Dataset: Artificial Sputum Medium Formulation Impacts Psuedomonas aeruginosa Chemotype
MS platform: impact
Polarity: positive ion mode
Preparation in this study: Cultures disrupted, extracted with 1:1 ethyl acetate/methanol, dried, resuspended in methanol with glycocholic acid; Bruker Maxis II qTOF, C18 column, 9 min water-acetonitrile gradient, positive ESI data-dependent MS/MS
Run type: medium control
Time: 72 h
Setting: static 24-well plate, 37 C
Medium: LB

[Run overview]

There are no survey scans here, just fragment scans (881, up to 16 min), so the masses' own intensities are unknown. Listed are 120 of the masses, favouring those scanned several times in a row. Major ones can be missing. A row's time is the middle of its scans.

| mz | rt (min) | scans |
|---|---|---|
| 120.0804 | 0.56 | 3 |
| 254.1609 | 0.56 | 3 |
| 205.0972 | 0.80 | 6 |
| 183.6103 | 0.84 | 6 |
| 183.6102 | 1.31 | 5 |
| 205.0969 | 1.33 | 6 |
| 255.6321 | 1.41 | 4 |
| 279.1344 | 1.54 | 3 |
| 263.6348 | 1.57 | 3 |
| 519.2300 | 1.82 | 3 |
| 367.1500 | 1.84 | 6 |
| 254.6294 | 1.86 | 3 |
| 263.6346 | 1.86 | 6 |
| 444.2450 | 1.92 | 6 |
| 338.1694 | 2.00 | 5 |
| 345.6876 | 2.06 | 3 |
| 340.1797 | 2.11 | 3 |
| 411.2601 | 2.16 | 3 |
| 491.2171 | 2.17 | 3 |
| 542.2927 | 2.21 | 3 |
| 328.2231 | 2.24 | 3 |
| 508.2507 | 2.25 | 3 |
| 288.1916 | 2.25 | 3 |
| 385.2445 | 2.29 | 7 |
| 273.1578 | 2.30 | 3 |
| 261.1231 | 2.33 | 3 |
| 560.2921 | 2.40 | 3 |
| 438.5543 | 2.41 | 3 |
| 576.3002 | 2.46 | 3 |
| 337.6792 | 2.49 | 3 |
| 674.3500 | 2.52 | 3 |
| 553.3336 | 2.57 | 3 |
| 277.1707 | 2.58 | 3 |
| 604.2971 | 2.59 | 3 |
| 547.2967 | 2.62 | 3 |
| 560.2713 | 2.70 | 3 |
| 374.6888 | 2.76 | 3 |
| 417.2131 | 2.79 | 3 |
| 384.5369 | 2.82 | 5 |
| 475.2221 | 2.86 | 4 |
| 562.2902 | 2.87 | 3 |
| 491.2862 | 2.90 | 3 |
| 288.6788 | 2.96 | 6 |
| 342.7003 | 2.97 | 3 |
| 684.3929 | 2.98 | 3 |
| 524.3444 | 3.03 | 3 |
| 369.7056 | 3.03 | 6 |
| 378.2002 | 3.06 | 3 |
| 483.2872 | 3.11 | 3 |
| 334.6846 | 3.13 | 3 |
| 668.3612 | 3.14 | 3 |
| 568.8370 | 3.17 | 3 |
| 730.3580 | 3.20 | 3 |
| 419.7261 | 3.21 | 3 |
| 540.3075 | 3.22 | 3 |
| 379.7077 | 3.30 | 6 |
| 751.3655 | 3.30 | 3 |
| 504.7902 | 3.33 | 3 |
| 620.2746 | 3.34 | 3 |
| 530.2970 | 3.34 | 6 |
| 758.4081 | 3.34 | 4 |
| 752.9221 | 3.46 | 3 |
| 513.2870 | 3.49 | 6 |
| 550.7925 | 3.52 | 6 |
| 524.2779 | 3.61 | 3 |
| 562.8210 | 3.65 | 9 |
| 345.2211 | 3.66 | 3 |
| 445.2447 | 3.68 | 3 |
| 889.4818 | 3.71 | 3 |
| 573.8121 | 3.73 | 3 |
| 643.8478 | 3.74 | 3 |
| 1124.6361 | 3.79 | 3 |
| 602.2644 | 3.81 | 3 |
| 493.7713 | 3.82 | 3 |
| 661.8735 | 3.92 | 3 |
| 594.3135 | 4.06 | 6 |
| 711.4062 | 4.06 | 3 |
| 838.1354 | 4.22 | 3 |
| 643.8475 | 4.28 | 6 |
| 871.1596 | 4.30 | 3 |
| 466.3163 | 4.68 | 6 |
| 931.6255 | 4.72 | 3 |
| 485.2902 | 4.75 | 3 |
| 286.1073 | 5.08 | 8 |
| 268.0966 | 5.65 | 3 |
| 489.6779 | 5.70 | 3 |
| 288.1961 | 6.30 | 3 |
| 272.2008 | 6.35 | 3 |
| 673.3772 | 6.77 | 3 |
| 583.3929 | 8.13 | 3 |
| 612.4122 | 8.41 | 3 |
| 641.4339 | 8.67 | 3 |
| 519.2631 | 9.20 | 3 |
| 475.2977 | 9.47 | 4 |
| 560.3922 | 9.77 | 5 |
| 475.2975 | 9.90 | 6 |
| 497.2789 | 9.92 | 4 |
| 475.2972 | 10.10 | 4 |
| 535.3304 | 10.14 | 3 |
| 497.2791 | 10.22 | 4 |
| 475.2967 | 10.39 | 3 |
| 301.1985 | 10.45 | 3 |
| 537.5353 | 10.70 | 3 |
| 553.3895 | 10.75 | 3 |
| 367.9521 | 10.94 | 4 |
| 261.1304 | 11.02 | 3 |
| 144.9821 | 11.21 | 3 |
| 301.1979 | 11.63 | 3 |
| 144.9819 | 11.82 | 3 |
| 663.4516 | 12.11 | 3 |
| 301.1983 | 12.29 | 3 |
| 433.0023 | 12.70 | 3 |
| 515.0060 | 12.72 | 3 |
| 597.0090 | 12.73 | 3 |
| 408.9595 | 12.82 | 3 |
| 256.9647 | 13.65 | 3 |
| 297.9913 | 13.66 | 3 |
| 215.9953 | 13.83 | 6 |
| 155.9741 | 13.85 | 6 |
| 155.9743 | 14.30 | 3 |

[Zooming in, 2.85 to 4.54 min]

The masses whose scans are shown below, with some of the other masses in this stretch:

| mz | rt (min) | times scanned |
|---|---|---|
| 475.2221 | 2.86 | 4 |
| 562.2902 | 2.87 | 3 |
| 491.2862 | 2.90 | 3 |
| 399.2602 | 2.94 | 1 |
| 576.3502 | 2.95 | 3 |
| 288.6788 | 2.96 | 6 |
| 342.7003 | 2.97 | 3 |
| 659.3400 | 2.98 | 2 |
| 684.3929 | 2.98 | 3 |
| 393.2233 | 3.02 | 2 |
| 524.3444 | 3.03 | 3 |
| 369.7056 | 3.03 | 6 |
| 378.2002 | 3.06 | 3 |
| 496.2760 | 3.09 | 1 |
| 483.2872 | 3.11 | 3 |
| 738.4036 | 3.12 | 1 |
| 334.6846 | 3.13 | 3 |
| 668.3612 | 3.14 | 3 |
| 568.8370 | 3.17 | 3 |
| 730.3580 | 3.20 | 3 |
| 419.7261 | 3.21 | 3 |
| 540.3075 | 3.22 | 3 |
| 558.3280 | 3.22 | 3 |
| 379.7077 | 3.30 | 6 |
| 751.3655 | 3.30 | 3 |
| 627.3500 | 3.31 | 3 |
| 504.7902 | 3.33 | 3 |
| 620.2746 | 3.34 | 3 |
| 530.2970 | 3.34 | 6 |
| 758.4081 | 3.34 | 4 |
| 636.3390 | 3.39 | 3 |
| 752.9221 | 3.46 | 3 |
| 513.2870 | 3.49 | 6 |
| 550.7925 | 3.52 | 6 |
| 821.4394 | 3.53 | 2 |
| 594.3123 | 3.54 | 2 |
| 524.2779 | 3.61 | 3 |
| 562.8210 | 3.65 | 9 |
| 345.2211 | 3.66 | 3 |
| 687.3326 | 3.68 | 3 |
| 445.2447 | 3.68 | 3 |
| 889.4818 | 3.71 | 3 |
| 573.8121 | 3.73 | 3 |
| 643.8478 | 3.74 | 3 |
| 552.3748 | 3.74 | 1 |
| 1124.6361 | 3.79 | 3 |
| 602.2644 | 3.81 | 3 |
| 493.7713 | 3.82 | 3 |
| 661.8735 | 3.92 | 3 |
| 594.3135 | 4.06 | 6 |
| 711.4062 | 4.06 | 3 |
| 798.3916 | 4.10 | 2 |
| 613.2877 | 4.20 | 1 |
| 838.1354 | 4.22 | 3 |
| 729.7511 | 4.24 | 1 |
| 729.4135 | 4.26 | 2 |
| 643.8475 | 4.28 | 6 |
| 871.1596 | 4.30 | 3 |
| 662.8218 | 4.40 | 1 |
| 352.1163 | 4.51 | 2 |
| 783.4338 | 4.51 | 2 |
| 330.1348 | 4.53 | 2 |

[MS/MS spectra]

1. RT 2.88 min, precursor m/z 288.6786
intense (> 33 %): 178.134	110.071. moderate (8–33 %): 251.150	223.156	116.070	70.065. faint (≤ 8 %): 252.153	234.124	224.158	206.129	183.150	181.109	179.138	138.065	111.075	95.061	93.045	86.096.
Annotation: Small ions: 86.096 C5H12N+, 70.065 C4H8N+. No formula scored well. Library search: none.

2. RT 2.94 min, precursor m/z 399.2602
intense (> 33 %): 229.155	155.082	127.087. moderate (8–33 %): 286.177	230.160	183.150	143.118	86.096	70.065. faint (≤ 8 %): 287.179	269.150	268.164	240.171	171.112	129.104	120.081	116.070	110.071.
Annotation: Ion C19H35N4O5+, likely [M+H]+ of C19H34N4O5; structure open.
Peak assignments:
m/z 269.150 C13H21N2O4+ (C6H14N2O lost)
m/z 268.164 C13H22N3O3+ (C6H13NO2 lost)
m/z 229.155 C11H21N2O3+ (C8H14N2O2 lost)
m/z 183.150 C10H19N2O+
m/z 171.112 C8H15N2O2+
m/z 155.082 C7H11N2O2+
m/z 143.118 C7H15N2O+
m/z 127.087 C6H11N2O+
m/z 120.081 C8H10N+
m/z 110.071 C5H8N3+
m/z 86.096 C5H12N+
m/z 70.065 C4H8N+
Ranked candidates for C19H34N4O5 [M+H]+:
CC(C)CC(N)C(=O)NCC(=O)N1CCCC1C(=O)NC(CC(C)C)C(=O)O (in silico): 0.04
CCC(C)C(NC(=O)C1CCCN1C(=O)CNC(=O)C(N)CC(C)C)C(=O)O (in silico): 0.03
CCC(C)C(N)C(=O)NCC(=O)N1CCCC1C(=O)NC(CC(C)C)C(=O)O (in silico): 0.03
something else: 0.90

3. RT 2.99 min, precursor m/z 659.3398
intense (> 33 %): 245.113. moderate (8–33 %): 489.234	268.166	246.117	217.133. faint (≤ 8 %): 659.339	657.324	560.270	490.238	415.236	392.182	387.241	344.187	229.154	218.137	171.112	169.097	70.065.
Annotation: Likely CC(NC(=O)C(N)C(C)C)C(=O)N1CCCC1C(=O)NC(Cc1ccccc1)C(=O)N1CCCC1C(=O)NC(CCC(=O)O)C(=O)O or a close isomer (C32H46N6O9, [M+H]+).
Peak assignments:
m/z 659.339 C32H47N6O9+ (precursor)
m/z 489.234 C24H33N4O7+ (C8H14N2O2 lost)
m/z 392.182 C19H26N3O6+
m/z 268.166 C13H22N3O3+
m/z 217.133 C13H17N2O+
m/z 169.097 C8H13N2O2+
m/z 70.065 C4H8N+

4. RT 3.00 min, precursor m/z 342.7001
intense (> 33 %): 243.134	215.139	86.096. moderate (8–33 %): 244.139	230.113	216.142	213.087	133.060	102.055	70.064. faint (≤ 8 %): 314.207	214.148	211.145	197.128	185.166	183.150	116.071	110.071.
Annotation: Small ions: 116.071 C5H10NO2+, 110.071 C5H8N3+, 102.055 C4H8NO2+, 86.096 C5H12N+. Commonly read as 86.096 (leucine or isoleucine immonium), though other structures fit. No formula scored well. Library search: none.

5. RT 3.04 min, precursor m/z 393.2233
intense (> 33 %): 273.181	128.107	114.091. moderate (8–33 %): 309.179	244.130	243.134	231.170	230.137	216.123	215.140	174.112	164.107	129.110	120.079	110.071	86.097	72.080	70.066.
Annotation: Best ion formula, uncertain: C17H33N2O8+. A better scan would help confirm this.
Peak assignments:
m/z 309.179 C16H25N2O4+
m/z 273.181 C13H25N2O4+ (C4H8O4 lost)
m/z 243.134 C11H19N2O4+ (C6H14O4 lost)
m/z 231.170 C11H23N2O3+ (C6H10O5 lost)
m/z 230.137 C11H20NO4+ (C6H13NO4 lost)
m/z 216.123 C10H18NO4+ (C7H15NO4 lost)
m/z 174.112 C8H16NO3+
m/z 164.107 C10H14NO+
m/z 128.107 C7H14NO+
m/z 114.091 C6H12NO+
m/z 86.097 C5H12N+
m/z 72.080 C4H10N+
m/z 70.066 C4H8N+

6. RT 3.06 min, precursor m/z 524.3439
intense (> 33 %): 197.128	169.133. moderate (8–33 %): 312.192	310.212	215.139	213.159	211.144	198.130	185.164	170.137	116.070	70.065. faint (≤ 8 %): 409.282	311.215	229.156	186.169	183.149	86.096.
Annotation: [M+H]+ of C26H45N5O6; a weak lead is CC(C)CC(NC(=O)C(N)C(C)C)C(=O)N1CCCC1C(=O)NC(C(=O)N1CCCC1C(=O)O)C(C)C or something close to it. Class: Polypeptides.
Peak assignments:
m/z 312.192 C15H26N3O4+
m/z 310.212 C16H28N3O3+
m/z 215.139 C10H19N2O3+
m/z 213.159 C11H21N2O2+
m/z 211.144 C11H19N2O2+
m/z 197.128 C10H17N2O2+
m/z 185.164 C10H21N2O+
m/z 183.149 C10H19N2O+
m/z 169.133 C9H17N2O+
m/z 116.070 C5H10NO2+
m/z 86.096 C5H12N+
m/z 70.065 C4H8N+

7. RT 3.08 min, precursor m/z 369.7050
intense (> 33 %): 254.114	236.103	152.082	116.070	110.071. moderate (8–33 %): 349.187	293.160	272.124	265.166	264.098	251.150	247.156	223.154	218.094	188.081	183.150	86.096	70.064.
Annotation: Small ions: 116.070 C5H10NO2+, 110.071 C5H8N3+, 86.096 C5H12N+. Commonly read as 110.071 (histidine immonium), 86.096 (leucine or isoleucine immonium), though other structures fit. No formula scored well. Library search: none.

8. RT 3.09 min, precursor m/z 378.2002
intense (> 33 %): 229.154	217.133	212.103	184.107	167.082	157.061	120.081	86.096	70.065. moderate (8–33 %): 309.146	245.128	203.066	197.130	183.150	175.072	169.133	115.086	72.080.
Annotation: Small ions: 169.133 C9H17N2O+, 157.061 C6H9N2O3+, 120.081 C8H10N+, 115.086 C5H11N2O+, 86.096 C5H12N+, 72.080 C4H10N+, 70.065 C4H8N+. Commonly read as 120.081 (phenylalanine immonium), 86.096 (leucine or isoleucine immonium), 70.065 (proline immonium), though other structures fit. No formula scored well. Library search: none.

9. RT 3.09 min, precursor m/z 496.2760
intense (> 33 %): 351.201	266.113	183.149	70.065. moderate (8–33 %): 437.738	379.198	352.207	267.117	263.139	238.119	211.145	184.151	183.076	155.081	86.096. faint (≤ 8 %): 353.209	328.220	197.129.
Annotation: Ion C23H38N5O7+, likely [M+H]+ of C23H37N5O7; structure open.
Peak assignments:
m/z 351.201 C17H27N4O4+ (C6H11NO3 lost)
m/z 328.220 C11H30N5O6+ (C12H8O lost)
m/z 266.113 C12H16N3O4+
m/z 263.139 C14H19N2O3+
m/z 238.119 C11H16N3O3+
m/z 183.149 C10H19N2O+
m/z 183.076 C8H11N2O3+
m/z 155.081 C7H11N2O2+
m/z 86.096 C5H12N+
m/z 70.065 C4H8N+
Ranked candidates for C23H37N5O7 [M+H]+:
CCC(C)C(NC(=O)C1CCCN1C(=O)CNC(=O)C1CCC(=O)N1)C(=O)NC(C(=O)O)C(C)C (in silico): 0.09
CC(C)CC(NC(=O)C1CCCN1C(=O)CNC(=O)C1CCC(=O)N1)C(=O)NC(C(=O)O)C(C)C (in silico): 0.03
something else: 0.88

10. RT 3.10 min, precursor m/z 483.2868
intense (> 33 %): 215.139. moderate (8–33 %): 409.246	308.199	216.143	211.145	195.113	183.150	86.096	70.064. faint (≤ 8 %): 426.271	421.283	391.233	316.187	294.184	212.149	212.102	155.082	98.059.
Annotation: Small ions: 86.096 C5H12N+, 70.064 C4H8N+. Commonly read as 70.064 (proline immonium), though other structures fit. No formula scored well. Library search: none.

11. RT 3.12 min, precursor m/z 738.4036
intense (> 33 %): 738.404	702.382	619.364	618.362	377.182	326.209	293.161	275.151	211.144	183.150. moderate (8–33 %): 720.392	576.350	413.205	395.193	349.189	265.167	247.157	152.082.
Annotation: Ion C34H56N7O11+, likely [M+H]+ of C34H55N7O11; structure open.
Peak assignments:
m/z 738.404 C34H56N7O11+ (precursor)
m/z 720.392 C34H54N7O10+ (H2O lost)
m/z 702.382 C34H52N7O9+ (2 H2O lost)
m/z 618.362 C30H48N7O7+ (C4H8O4 lost)
m/z 576.350 C28H46N7O6+ (C6H10O5 lost)
m/z 413.205 C23H29N2O5+
m/z 377.182 C18H25N4O5+
m/z 349.189 C22H25N2O2+
m/z 326.209 C17H24N7+
m/z 265.167 C15H23NO3+•
m/z 247.157 C15H21NO2+•
m/z 211.144 C11H19N2O2+
m/z 152.082 C7H10N3O+

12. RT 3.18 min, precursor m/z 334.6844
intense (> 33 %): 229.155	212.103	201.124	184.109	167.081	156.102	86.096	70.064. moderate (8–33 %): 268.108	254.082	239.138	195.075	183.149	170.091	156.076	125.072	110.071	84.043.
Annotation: Small ions: 110.071 C5H8N3+, 86.096 C5H12N+, 70.064 C4H8N+. Commonly read as 86.096 (leucine or isoleucine immonium), 70.064 (proline immonium), though other structures fit. No formula scored well. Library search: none.

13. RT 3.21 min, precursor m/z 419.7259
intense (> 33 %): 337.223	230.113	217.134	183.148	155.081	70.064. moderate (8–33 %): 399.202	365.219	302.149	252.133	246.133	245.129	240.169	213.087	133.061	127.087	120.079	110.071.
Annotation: Small ions: 155.081 C7H11N2O2+, 127.087 C6H11N2O+, 110.071 C5H8N3+, 70.064 C4H8N+. Commonly read as 70.064 (proline immonium), though other structures fit. No formula scored well. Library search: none.

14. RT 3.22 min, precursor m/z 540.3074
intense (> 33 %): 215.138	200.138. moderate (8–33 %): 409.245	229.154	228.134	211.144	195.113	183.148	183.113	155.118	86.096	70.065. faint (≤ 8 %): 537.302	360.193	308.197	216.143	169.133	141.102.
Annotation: Small ions: 169.133 C9H17N2O+, 155.118 C8H15N2O+, 141.102 C7H13N2O+, 86.096 C5H12N+, 70.065 C4H8N+. Commonly read as 86.096 (leucine or isoleucine immonium), 70.065 (proline immonium), though other structures fit. Tentative formulas, best first: C30H42N3O6+, score 0.09. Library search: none.

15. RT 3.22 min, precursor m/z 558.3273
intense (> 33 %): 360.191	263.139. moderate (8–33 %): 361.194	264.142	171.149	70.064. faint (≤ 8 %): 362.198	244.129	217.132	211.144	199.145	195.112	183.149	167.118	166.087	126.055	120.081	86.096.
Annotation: Likely CC(C)C(N)C(=O)NC(C(=O)N1CCCC1C(=O)N1CCCC1C(=O)NC(Cc1ccccc1)C(=O)O)C(C)C or a close isomer (C29H43N5O6, [M+H]+).
Peak assignments:
m/z 360.191 C19H26N3O4+ (C10H18N2O2 lost)
m/z 263.139 C14H19N2O3+
m/z 199.145 C10H19N2O2+
m/z 195.112 C10H15N2O2+
m/z 171.149 C9H19N2O+
m/z 126.055 C6H8NO2+
m/z 70.064 C4H8N+

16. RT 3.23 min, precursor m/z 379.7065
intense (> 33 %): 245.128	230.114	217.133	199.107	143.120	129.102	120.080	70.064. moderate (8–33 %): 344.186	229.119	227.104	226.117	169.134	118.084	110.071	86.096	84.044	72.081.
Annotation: Small ions: 169.134 C9H17N2O+, 129.102 C6H13N2O+, 120.080 C8H10N+, 86.096 C5H12N+, 84.044 C4H6NO+, 72.081 C4H10N+, 70.064 C4H8N+. Commonly read as 120.080 (phenylalanine immonium), 86.096 (leucine or isoleucine immonium), 84.044 (glutamate or glutamine fragment), though other structures fit. No formula scored well. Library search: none.

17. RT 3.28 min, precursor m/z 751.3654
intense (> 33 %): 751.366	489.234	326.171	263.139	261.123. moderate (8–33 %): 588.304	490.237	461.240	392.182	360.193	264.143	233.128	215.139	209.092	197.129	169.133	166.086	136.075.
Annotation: Likely CC(C)C(NC(=O)C1CCCN1C(=O)C(N)Cc1ccc(O)cc1)C(=O)NC(CCC(=O)O)C(=O)N1CCCC1C(=O)NC(Cc1ccccc1)C(=O)O or a close isomer (C38H50N6O10, [M+H]+). Class: Carboxylic acids and derivatives.
Peak assignments:
m/z 751.366 C38H51N6O10+ (precursor)
m/z 489.234 C24H33N4O7+
m/z 392.182 C19H26N3O6+
m/z 326.171 C15H24N3O5+
m/z 263.139 C14H19N2O3+
m/z 261.123 C14H17N2O3+
m/z 233.128 C13H17N2O2+
m/z 215.139 C10H19N2O3+
m/z 209.092 C10H13N2O3+
m/z 197.129 C10H17N2O2+
m/z 169.133 C9H17N2O+
m/z 166.086 C9H12NO2+
m/z 136.075 C8H10NO+

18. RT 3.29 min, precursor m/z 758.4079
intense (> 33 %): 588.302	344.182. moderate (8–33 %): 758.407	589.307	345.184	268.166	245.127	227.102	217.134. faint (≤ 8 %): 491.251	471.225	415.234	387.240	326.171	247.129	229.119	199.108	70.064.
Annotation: Ion C37H56N7O10+, likely [M+H]+ of C37H55N7O10; structure open.
Peak assignments:
m/z 758.407 C37H56N7O10+ (precursor)
m/z 588.302 C29H42N5O8+ (C8H14N2O2 lost)
m/z 415.234 C22H31N4O4+
m/z 268.166 C13H22N3O3+
m/z 245.127 C14H17N2O2+
m/z 217.134 C13H17N2O+
m/z 199.108 C9H15N2O3+
m/z 70.064 C4H8N+
Ranked candidates for C37H55N7O10 [M+H]+:
CC(NC(=O)C(N)C(C)C)C(=O)N1CCCC1C(=O)NC(Cc1ccccc1)C(=O)N1CCCC1C(=O)NC(CCC(=O)O)C(=O)NC(C(=O)O)C(C)C (in silico): 0.22
something else: 0.78

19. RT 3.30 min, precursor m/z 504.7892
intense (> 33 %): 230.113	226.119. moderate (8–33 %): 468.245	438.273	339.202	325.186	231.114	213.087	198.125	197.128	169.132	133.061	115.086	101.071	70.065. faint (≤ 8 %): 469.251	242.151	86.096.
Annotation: Small ions: 115.086 C5H11N2O+, 101.071 C4H9N2O+, 86.096 C5H12N+, 70.065 C4H8N+. Commonly read as 70.065 (proline immonium), though other structures fit. No formula scored well. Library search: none.

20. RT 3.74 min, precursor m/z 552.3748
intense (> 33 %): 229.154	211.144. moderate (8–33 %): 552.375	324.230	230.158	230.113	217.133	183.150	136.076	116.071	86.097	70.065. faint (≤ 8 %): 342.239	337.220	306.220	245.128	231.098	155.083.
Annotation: Ion C28H50N5O6+, likely [M+H]+ of C28H49N5O6; structure open.
Peak assignments:
m/z 552.375 C28H50N5O6+ (precursor)
m/z 324.230 C19H32O4+•
m/z 245.128 C14H17N2O2+
m/z 230.113 C9H16N3O4+
m/z 229.154 C11H21N2O3+
m/z 217.133 C13H17N2O+
m/z 211.144 C11H19N2O2+
m/z 183.150 C10H19N2O+
m/z 136.076 C8H10NO+
m/z 116.071 C5H10NO2+
m/z 86.097 C5H12N+
m/z 70.065 C4H8N+
Ranked candidates for C28H49N5O6 [M+H]+:
CC(C)CC(N)C(=O)N1CCCC1C(=O)NC(CC(C)C)C(=O)N1CCCC1C(=O)NC(CC(C)C)C(=O)O: 0.23
CCC(C)C(N)C(=O)N1CCCC1C(=O)NC(C(=O)N1CCCC1C(=O)NC(C(=O)O)C(C)CC)C(C)CC (in silico): 0.08
something else: 0.69

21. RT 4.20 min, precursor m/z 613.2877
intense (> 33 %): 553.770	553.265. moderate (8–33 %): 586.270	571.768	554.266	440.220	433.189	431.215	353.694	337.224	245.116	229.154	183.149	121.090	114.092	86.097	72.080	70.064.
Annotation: Neutral losses: C2H4O2 to 553.265. Small ions: 114.092 C6H12NO+, 86.097 C5H12N+, 72.080 C4H10N+. Commonly read as 86.097 (leucine or isoleucine immonium), though other structures fit. No formula scored well. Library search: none.

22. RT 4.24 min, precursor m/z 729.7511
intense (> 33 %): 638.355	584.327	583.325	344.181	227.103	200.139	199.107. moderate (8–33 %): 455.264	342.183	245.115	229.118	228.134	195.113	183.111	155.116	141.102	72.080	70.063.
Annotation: Small ions: 141.102 C7H13N2O+, 72.080 C4H10N+. No formula scored well. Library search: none.

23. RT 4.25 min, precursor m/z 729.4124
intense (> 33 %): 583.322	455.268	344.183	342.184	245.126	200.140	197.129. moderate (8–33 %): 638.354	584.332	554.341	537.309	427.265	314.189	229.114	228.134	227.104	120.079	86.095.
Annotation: Small ions: 86.095 C5H12N+. Commonly read as 86.095 (leucine or isoleucine immonium), though other structures fit. No formula scored well. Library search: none.

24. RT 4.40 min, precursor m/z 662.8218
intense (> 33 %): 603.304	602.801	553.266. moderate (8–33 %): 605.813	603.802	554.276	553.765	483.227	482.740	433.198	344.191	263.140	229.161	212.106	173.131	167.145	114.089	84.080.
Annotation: Neutral losses: C2H4O2 to 602.801. Small ions: 84.080 C5H10N+. No formula scored well. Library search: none.

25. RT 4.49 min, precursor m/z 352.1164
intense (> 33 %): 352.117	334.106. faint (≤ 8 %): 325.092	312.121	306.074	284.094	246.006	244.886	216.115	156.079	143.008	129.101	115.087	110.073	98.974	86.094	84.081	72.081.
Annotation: Best ion formula, uncertain: C20H18NO5+. A better scan would help confirm this.

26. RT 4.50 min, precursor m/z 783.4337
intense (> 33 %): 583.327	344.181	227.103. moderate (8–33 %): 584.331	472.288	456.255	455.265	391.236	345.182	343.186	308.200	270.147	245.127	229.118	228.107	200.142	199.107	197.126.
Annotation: No formula scored well. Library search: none.

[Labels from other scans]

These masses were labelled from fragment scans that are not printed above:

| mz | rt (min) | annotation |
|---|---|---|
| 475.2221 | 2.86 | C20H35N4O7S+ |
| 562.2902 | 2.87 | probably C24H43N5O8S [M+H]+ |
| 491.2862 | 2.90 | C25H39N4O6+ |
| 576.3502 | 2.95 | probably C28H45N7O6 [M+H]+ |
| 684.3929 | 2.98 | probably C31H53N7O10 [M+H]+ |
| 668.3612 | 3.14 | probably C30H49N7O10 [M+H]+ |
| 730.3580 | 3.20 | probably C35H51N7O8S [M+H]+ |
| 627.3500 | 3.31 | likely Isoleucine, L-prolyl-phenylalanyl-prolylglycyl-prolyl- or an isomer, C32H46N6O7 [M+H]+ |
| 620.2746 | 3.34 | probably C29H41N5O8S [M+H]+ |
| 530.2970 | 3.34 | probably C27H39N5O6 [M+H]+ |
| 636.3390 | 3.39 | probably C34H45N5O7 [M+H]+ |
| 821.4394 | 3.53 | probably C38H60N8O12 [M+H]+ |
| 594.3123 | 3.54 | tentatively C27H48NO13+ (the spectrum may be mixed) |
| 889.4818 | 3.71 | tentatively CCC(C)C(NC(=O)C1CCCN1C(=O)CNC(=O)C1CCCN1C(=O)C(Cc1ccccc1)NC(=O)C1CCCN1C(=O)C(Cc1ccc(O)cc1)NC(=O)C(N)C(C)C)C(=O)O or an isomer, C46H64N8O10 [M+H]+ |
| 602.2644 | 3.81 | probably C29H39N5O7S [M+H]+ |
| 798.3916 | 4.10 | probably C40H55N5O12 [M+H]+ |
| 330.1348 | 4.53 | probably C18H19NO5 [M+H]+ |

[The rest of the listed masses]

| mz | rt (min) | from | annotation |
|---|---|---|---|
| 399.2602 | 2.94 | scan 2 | probably C19H34N4O5 [M+H]+ |
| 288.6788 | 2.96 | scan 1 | not assigned |
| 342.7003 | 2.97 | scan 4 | not assigned |
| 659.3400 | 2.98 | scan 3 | likely CC(NC(=O)C(N)C(C)C)C(=O)N1CCCC1C(=O)NC(Cc1ccccc1)C(=O)N1CCCC1C(=O)NC(CCC(=O)O)C(=O)O or an isomer, C32H46N6O9 [M+H]+ |
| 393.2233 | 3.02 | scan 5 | tentatively C17H33N2O8+ |
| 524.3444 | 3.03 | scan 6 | tentatively CC(C)CC(NC(=O)C(N)C(C)C)C(=O)N1CCCC1C(=O)NC(C(=O)N1CCCC1C(=O)O)C(C)C or an isomer, C26H45N5O6 [M+H]+ |
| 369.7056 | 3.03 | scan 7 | not assigned |
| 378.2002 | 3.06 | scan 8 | not assigned |
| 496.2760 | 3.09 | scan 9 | probably C23H37N5O7 [M+H]+ |
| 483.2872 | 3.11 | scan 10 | not assigned |
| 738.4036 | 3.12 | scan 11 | probably C34H55N7O11 [M+H]+ |
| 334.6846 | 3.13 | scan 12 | not assigned |
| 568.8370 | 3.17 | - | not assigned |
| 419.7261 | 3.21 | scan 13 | not assigned |
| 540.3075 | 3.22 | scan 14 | not assigned |
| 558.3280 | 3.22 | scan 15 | likely CC(C)C(N)C(=O)NC(C(=O)N1CCCC1C(=O)N1CCCC1C(=O)NC(Cc1ccccc1)C(=O)O)C(C)C or an isomer, C29H43N5O6 [M+H]+ |
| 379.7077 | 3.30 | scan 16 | not assigned |
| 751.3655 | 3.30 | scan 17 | likely CC(C)C(NC(=O)C1CCCN1C(=O)C(N)Cc1ccc(O)cc1)C(=O)NC(CCC(=O)O)C(=O)N1CCCC1C(=O)NC(Cc1ccccc1)C(=O)O or an isomer, C38H50N6O10 [M+H]+ |
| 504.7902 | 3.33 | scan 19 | not assigned |
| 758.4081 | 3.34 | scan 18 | probably C37H55N7O10 [M+H]+ |
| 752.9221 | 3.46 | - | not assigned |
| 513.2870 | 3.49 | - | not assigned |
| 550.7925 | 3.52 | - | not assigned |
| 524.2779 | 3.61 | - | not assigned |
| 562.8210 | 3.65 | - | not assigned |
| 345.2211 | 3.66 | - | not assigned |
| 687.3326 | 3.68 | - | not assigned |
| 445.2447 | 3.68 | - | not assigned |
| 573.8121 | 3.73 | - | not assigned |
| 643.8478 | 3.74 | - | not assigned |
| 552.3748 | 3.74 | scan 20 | probably C28H49N5O6 [M+H]+ |
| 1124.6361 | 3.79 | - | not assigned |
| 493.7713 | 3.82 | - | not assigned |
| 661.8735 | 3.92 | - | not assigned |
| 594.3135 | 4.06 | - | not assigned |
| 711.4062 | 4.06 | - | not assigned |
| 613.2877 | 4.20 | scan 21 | not assigned |
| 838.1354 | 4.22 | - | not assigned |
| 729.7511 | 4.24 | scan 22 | not assigned |
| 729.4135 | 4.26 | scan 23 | not assigned |
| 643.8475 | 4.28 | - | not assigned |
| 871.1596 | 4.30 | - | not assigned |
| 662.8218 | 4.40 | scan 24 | not assigned |
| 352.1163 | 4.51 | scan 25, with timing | tentatively C20H18NO5+, though it may just be [M+Na]+ of the molecule that gives 330.1348 (C18H19NO5) |
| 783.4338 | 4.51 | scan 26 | not assigned |